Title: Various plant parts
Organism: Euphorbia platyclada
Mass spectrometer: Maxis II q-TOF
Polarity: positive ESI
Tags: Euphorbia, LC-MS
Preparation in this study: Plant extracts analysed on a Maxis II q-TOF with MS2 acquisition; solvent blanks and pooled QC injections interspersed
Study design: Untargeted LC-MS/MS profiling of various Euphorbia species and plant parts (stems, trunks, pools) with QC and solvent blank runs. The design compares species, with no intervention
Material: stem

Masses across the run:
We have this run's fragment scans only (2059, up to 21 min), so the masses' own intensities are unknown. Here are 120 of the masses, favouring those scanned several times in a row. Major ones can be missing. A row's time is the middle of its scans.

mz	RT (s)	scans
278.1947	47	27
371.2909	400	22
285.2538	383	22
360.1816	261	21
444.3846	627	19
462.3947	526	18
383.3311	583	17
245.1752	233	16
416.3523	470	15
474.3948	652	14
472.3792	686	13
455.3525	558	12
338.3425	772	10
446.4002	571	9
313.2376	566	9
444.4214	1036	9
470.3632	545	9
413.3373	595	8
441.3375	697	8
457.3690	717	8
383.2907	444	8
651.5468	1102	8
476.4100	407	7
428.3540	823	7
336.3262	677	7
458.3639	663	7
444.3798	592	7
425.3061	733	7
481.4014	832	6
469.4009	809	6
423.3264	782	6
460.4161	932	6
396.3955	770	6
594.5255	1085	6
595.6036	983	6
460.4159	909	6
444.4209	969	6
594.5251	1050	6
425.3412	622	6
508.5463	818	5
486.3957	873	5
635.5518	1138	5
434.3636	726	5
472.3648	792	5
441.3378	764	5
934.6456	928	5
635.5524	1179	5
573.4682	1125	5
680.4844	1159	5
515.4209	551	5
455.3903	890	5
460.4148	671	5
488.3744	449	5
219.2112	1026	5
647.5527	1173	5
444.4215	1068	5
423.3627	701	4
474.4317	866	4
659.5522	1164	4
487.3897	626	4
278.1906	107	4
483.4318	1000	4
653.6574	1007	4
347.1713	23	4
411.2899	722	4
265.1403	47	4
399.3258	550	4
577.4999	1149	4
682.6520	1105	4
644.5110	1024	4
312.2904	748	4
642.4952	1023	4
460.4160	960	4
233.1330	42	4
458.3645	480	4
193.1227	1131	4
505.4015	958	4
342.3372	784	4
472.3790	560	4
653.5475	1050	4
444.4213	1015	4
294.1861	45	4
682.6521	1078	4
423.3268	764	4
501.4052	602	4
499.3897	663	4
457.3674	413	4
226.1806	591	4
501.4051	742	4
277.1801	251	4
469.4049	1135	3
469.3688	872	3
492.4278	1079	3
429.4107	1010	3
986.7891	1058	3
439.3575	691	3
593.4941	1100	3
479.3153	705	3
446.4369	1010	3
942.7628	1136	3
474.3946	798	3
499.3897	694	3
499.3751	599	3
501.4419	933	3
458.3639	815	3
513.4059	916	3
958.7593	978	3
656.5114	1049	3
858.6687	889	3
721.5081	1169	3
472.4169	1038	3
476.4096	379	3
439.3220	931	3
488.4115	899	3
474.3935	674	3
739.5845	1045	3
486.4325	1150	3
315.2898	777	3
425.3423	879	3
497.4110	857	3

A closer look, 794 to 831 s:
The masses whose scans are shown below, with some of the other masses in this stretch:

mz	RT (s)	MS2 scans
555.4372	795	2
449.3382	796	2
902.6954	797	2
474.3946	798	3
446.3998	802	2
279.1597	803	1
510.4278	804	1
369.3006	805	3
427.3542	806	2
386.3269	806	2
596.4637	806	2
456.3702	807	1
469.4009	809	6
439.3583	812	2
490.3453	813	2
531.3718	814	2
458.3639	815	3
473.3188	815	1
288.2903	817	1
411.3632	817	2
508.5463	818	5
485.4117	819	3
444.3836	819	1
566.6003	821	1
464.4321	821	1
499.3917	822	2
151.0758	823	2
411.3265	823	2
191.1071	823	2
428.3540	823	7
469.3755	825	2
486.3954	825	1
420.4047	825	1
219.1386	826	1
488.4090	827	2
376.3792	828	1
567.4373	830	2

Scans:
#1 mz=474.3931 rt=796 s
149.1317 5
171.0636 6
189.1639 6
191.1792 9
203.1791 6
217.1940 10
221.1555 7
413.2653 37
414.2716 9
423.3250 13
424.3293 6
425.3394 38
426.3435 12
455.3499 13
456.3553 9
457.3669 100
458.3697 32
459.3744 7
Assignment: Ion C30H52NO3+, likely [M+NH4]+ of C30H48O3; structure open.
Peak assignments: 457.3669 C30H49O3+ (NH3 lost); 425.3394 C29H45O2+; 221.1555 C14H21O2+; 217.1940 C16H25+

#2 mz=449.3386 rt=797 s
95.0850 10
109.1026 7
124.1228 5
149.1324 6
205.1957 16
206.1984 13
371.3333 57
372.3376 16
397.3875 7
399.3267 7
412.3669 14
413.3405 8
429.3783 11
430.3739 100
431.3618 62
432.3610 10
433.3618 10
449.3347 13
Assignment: Tentative composition C29H46NaO2+. Another ion of the same compound would help confirm this. Some main peaks are unassigned, so the spectrum may be mixed.

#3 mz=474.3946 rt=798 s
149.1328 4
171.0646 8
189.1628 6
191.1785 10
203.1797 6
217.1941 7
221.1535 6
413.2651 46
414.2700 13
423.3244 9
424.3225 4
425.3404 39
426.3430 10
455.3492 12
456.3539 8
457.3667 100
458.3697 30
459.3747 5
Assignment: Ion C30H52NO3+, likely [M+NH4]+ of C30H48O3; structure open.
Peak assignments: 457.3667 C30H49O3+ (NH3 lost); 425.3404 C29H45O2+; 221.1535 C14H21O2+; 217.1941 C16H25+

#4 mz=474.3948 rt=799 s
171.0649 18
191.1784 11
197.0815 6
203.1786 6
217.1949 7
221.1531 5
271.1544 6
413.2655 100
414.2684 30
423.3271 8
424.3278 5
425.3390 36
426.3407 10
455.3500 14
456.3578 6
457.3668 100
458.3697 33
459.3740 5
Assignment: Ion C30H52NO3+, likely [M+NH4]+ of C30H48O3; structure open. Some main peaks are unassigned, so the spectrum may be mixed.

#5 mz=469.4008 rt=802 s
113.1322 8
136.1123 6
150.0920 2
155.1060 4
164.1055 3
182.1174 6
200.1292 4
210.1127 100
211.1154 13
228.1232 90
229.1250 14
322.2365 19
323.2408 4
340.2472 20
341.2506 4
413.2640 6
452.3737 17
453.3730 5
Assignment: Ion C27H53N2O4+, likely [M+NH4]+ of C27H49NO4; structure open.
Peak assignments: 453.3730 C26H49N2O4+ (CH4 lost); 452.3737 C27H50NO4+ (NH3 lost); 340.2472 C19H34NO4+; 228.1232 C11H18NO4+; 210.1127 C11H16NO3+; 200.1292 C10H18NO3+; 182.1174 C10H16NO2+; 136.1123 C9H14N+; 113.1322 C8H17+

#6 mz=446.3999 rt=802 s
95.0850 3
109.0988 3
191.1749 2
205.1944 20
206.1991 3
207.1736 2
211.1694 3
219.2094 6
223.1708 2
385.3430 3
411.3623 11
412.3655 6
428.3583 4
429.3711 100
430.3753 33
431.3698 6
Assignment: Composition C29H52NO2+; not identified further.
Peak assignments: 429.3711 C29H49O2+ (NH3 lost); 411.3623 C29H47O+ (H2O + NH3 lost); 219.2094 C16H27+; 205.1944 C15H25+

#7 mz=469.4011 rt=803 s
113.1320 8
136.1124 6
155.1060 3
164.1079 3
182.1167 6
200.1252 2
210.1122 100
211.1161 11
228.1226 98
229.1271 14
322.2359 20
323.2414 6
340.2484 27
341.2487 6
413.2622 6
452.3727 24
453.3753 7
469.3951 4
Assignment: Ion C27H53N2O4+, likely [M+NH4]+ of C27H49NO4; structure open.
Peak assignments: 452.3727 C27H50NO4+ (NH3 lost); 340.2484 C19H34NO4+; 228.1226 C11H18NO4+; 210.1122 C11H16NO3+; 182.1167 C10H16NO2+; 136.1124 C9H14N+; 113.1320 C8H17+

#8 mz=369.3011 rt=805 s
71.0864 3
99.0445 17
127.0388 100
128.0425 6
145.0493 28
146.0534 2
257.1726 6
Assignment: Ion C22H41O4+, likely [M+H]+ of C22H40O4; structure open.
Peak assignments: 257.1726 C14H25O4+; 145.0493 C6H9O4+; 127.0388 C6H7O3+; 99.0445 C5H7O2+

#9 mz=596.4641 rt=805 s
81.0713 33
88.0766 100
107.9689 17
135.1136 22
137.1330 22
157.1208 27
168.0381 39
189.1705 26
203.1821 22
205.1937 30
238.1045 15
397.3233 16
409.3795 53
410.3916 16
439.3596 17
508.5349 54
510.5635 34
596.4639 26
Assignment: By mass alone: 168.0381 C6H6N3O3+, 88.0766 C4H10NO+, 81.0713 C6H9+. No formula scored well. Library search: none.

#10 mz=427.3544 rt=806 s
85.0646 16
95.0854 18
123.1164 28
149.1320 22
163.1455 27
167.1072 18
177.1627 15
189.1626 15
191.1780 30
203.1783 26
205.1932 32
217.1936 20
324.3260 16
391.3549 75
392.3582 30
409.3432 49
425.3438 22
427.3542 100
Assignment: Tentative composition C29H47O2+.
Peak assignments: 427.3542 C29H47O2+ (precursor); 409.3432 C29H45O+ (H2O lost); 217.1936 C16H25+; 205.1932 C15H25+; 167.1072 C10H15O2+; 95.0854 C7H11+; 85.0646 C5H9O+

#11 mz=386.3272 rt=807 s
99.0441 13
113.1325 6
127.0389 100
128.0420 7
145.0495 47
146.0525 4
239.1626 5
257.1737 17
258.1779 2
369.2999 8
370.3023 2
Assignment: Elutes with scan 8, and the two masses fit one molecule, C22H40O4, as [M+H]+ there and [M+NH4]+ here. So this ion is probably C22H44NO4+.
Peak assignments: 369.2999 C22H41O4+ (NH3 lost); 257.1737 C14H25O4+; 145.0495 C6H9O4+; 127.0389 C6H7O3+; 113.1325 C8H17+; 99.0441 C5H7O2+

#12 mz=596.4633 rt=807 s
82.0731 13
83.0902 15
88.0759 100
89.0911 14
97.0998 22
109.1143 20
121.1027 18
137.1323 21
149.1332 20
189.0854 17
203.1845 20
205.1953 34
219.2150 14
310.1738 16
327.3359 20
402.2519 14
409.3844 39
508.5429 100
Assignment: By mass alone: 97.0998 C7H13+, 88.0759 C4H10NO+. No formula scored well. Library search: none.

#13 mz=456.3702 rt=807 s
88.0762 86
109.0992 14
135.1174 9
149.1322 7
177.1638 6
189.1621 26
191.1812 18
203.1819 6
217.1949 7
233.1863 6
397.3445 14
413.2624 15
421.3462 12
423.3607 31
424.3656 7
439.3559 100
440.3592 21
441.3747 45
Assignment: By mass alone: 88.0762 C4H10NO+. No formula scored well. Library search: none.

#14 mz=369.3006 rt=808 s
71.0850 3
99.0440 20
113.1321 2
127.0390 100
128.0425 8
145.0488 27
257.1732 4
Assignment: Ion C22H41O4+, likely [M+H]+ of C22H40O4; structure open.
Peak assignments: 257.1732 C14H25O4+; 145.0488 C6H9O4+; 127.0390 C6H7O3+; 99.0440 C5H7O2+

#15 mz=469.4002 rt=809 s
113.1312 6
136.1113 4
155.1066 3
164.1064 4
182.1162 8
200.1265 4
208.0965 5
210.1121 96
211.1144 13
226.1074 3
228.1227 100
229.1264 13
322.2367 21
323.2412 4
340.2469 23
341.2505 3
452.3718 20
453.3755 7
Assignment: Tentative composition C27H53N2O4+.
Peak assignments: 452.3718 C27H50NO4+ (NH3 lost); 340.2469 C19H34NO4+; 228.1227 C11H18NO4+; 210.1121 C11H16NO3+; 208.0965 C11H14NO3+; 200.1265 C10H18NO3+; 182.1162 C10H16NO2+; 164.1064 C10H14NO+; 136.1113 C9H14N+; 113.1312 C8H17+

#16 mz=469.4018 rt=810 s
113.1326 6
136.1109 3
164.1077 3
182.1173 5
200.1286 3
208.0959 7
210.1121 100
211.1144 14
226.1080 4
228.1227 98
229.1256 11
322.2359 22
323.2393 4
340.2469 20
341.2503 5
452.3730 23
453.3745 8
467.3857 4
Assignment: Ion C27H53N2O4+, likely [M+NH4]+ of C27H49NO4; structure open. A better scan would help confirm this.
Peak assignments: 452.3730 C27H50NO4+ (NH3 lost); 340.2469 C19H34NO4+; 228.1227 C11H18NO4+; 226.1080 C11H16NO4+; 210.1121 C11H16NO3+; 208.0959 C11H14NO3+; 182.1173 C10H16NO2+; 113.1326 C8H17+

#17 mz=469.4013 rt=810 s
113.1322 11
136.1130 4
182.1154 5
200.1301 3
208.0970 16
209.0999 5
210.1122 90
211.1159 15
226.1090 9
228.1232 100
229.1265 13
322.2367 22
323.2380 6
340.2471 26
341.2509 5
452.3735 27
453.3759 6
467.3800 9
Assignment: Ion C27H53N2O4+, likely [M+NH4]+ of C27H49NO4; structure open. A better scan would help confirm this.
Peak assignments: 452.3735 C27H50NO4+ (NH3 lost); 340.2471 C19H34NO4+; 228.1232 C11H18NO4+; 226.1090 C11H16NO4+; 210.1122 C11H16NO3+; 208.0970 C11H14NO3+; 182.1154 C10H16NO2+; 113.1322 C8H17+

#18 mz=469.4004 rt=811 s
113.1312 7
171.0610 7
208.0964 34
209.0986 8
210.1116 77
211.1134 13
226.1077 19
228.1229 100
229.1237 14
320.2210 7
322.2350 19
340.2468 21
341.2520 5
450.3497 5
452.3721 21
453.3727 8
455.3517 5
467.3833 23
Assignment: Tentative composition C27H53N2O4+. A better scan would help confirm this.
Peak assignments: 452.3721 C27H50NO4+ (NH3 lost); 340.2468 C19H34NO4+; 228.1229 C11H18NO4+; 226.1077 C11H16NO4+; 210.1116 C11H16NO3+; 208.0964 C11H14NO3+; 113.1312 C8H17+

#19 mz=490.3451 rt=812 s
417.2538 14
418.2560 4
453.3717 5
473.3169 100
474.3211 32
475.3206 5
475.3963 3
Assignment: Losses from the precursor: NH3 to 473.3169. Ranked ion formulas (unconfirmed): C31H44N3O2+, score 0.19. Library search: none.

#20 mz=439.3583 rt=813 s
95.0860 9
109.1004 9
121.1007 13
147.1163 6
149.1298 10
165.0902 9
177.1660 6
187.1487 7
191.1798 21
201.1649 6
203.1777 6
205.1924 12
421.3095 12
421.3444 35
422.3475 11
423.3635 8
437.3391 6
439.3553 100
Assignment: Composition C30H47O2+; not identified further.
Peak assignments: 439.3553 C30H47O2+ (precursor); 421.3444 C30H45O+ (H2O lost); 205.1924 C15H25+; 201.1649 C15H21+; 187.1487 C14H19+; 165.0902 C10H13O2+; 147.1163 C11H15+; 109.1004 C8H13+; 95.0860 C7H11+

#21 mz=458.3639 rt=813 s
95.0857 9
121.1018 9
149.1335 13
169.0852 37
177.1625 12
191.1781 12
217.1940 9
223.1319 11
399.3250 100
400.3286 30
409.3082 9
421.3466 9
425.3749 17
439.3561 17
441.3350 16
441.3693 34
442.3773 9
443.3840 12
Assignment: Tentative composition C29H48NO3+. Another ion of the same compound would help confirm this.
Peak assignments: 441.3350 C29H45O3+ (NH3 lost); 409.3082 C28H41O2+; 399.3250 C27H43O2+ (C2H5NO lost); 223.1319 C13H19O3+; 217.1940 C16H25+; 169.0852 C9H13O3+; 95.0857 C7H11+

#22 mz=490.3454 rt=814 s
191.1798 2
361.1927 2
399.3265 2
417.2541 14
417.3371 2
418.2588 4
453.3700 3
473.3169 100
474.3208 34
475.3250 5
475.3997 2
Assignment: Losses from the precursor: NH3 to 473.3169. Ranked ion formulas (unconfirmed): C31H44N3O2+, score 0.16. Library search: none.

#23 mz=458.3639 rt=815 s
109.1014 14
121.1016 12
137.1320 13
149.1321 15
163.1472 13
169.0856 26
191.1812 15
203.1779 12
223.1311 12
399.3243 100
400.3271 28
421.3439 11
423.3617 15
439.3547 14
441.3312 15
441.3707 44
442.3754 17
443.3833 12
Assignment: Tentative composition C29H48NO3+. Another ion of the same compound would help confirm this.
Peak assignments: 441.3312 C29H45O3+ (NH3 lost); 399.3243 C27H43O2+ (C2H5NO lost); 223.1311 C13H19O3+; 169.0856 C9H13O3+; 109.1014 C8H13+

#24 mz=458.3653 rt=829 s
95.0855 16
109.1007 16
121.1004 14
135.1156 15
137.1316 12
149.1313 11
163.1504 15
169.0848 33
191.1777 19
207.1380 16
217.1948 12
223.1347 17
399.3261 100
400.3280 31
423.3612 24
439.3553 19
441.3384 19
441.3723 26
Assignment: Ion C29H48NO3+, likely [M+NH4]+ of C29H44O3; structure open. A better scan would help confirm this.
Peak assignments: 441.3384 C29H45O3+ (NH3 lost); 399.3261 C27H43O2+ (C2H5NO lost); 217.1948 C16H25+; 207.1380 C13H19O2+; 169.0848 C9H13O3+; 109.1007 C8H13+; 95.0855 C7H11+
Candidates for C29H44O3 [M+NH4]+, with the chance of each: Vatiquinone, CC(C)=CCCC(C)=CCCC(C)=CCCC(C)(O)CCC1=C(C)C(=O)C(C)=C(C)C1=O 0.25; CC(C)=CCCC(C)=CCCC(C)=CCCC1(C)CCc2c(CO)c(O)c(C)c(C)c2O1 0.05; 13'-hydroxy-alpha-tocotrienol, CC(=CCCC(C)=CCCC(C)=CCCC1(C)CCc2c(C)c(O)c(C)c(C)c2O1)CO 0.03; not listed 0.67

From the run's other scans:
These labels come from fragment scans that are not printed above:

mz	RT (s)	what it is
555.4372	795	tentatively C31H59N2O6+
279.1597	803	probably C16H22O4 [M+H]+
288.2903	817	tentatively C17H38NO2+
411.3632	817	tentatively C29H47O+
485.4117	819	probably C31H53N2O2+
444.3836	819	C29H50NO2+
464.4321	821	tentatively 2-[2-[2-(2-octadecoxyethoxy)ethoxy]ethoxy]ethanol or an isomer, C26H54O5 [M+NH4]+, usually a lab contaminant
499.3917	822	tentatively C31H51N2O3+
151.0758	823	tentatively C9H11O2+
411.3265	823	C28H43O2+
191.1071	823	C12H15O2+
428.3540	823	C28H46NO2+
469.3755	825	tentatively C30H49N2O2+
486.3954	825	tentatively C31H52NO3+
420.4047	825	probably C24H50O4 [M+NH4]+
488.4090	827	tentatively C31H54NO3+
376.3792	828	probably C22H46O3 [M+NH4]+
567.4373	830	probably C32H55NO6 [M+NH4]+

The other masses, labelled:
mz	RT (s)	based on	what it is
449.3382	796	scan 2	tentatively C29H46NaO2+ (the spectrum may be mixed)
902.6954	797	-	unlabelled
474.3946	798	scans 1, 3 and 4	probably C30H48O3 [M+NH4]+
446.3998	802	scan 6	C29H52NO2+
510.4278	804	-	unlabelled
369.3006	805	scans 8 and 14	probably C22H40O4 [M+H]+
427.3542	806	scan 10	tentatively C29H47O2+
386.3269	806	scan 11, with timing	probably [M+NH4]+ of the molecule that gives 369.3006 (C22H40O4)
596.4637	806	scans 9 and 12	unlabelled
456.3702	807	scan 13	unlabelled
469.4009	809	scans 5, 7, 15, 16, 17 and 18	probably C27H49NO4 [M+NH4]+
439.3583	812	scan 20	C30H47O2+
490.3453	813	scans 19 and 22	unlabelled
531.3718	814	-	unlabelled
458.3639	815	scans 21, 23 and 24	probably C29H44O3 [M+NH4]+
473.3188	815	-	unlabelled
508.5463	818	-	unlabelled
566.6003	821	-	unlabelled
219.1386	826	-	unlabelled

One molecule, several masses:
- At 805 s, 2 masses probably come from one molecule, C22H40O4: 369.3006 [M+H]+ and 386.3269 [M+NH4]+.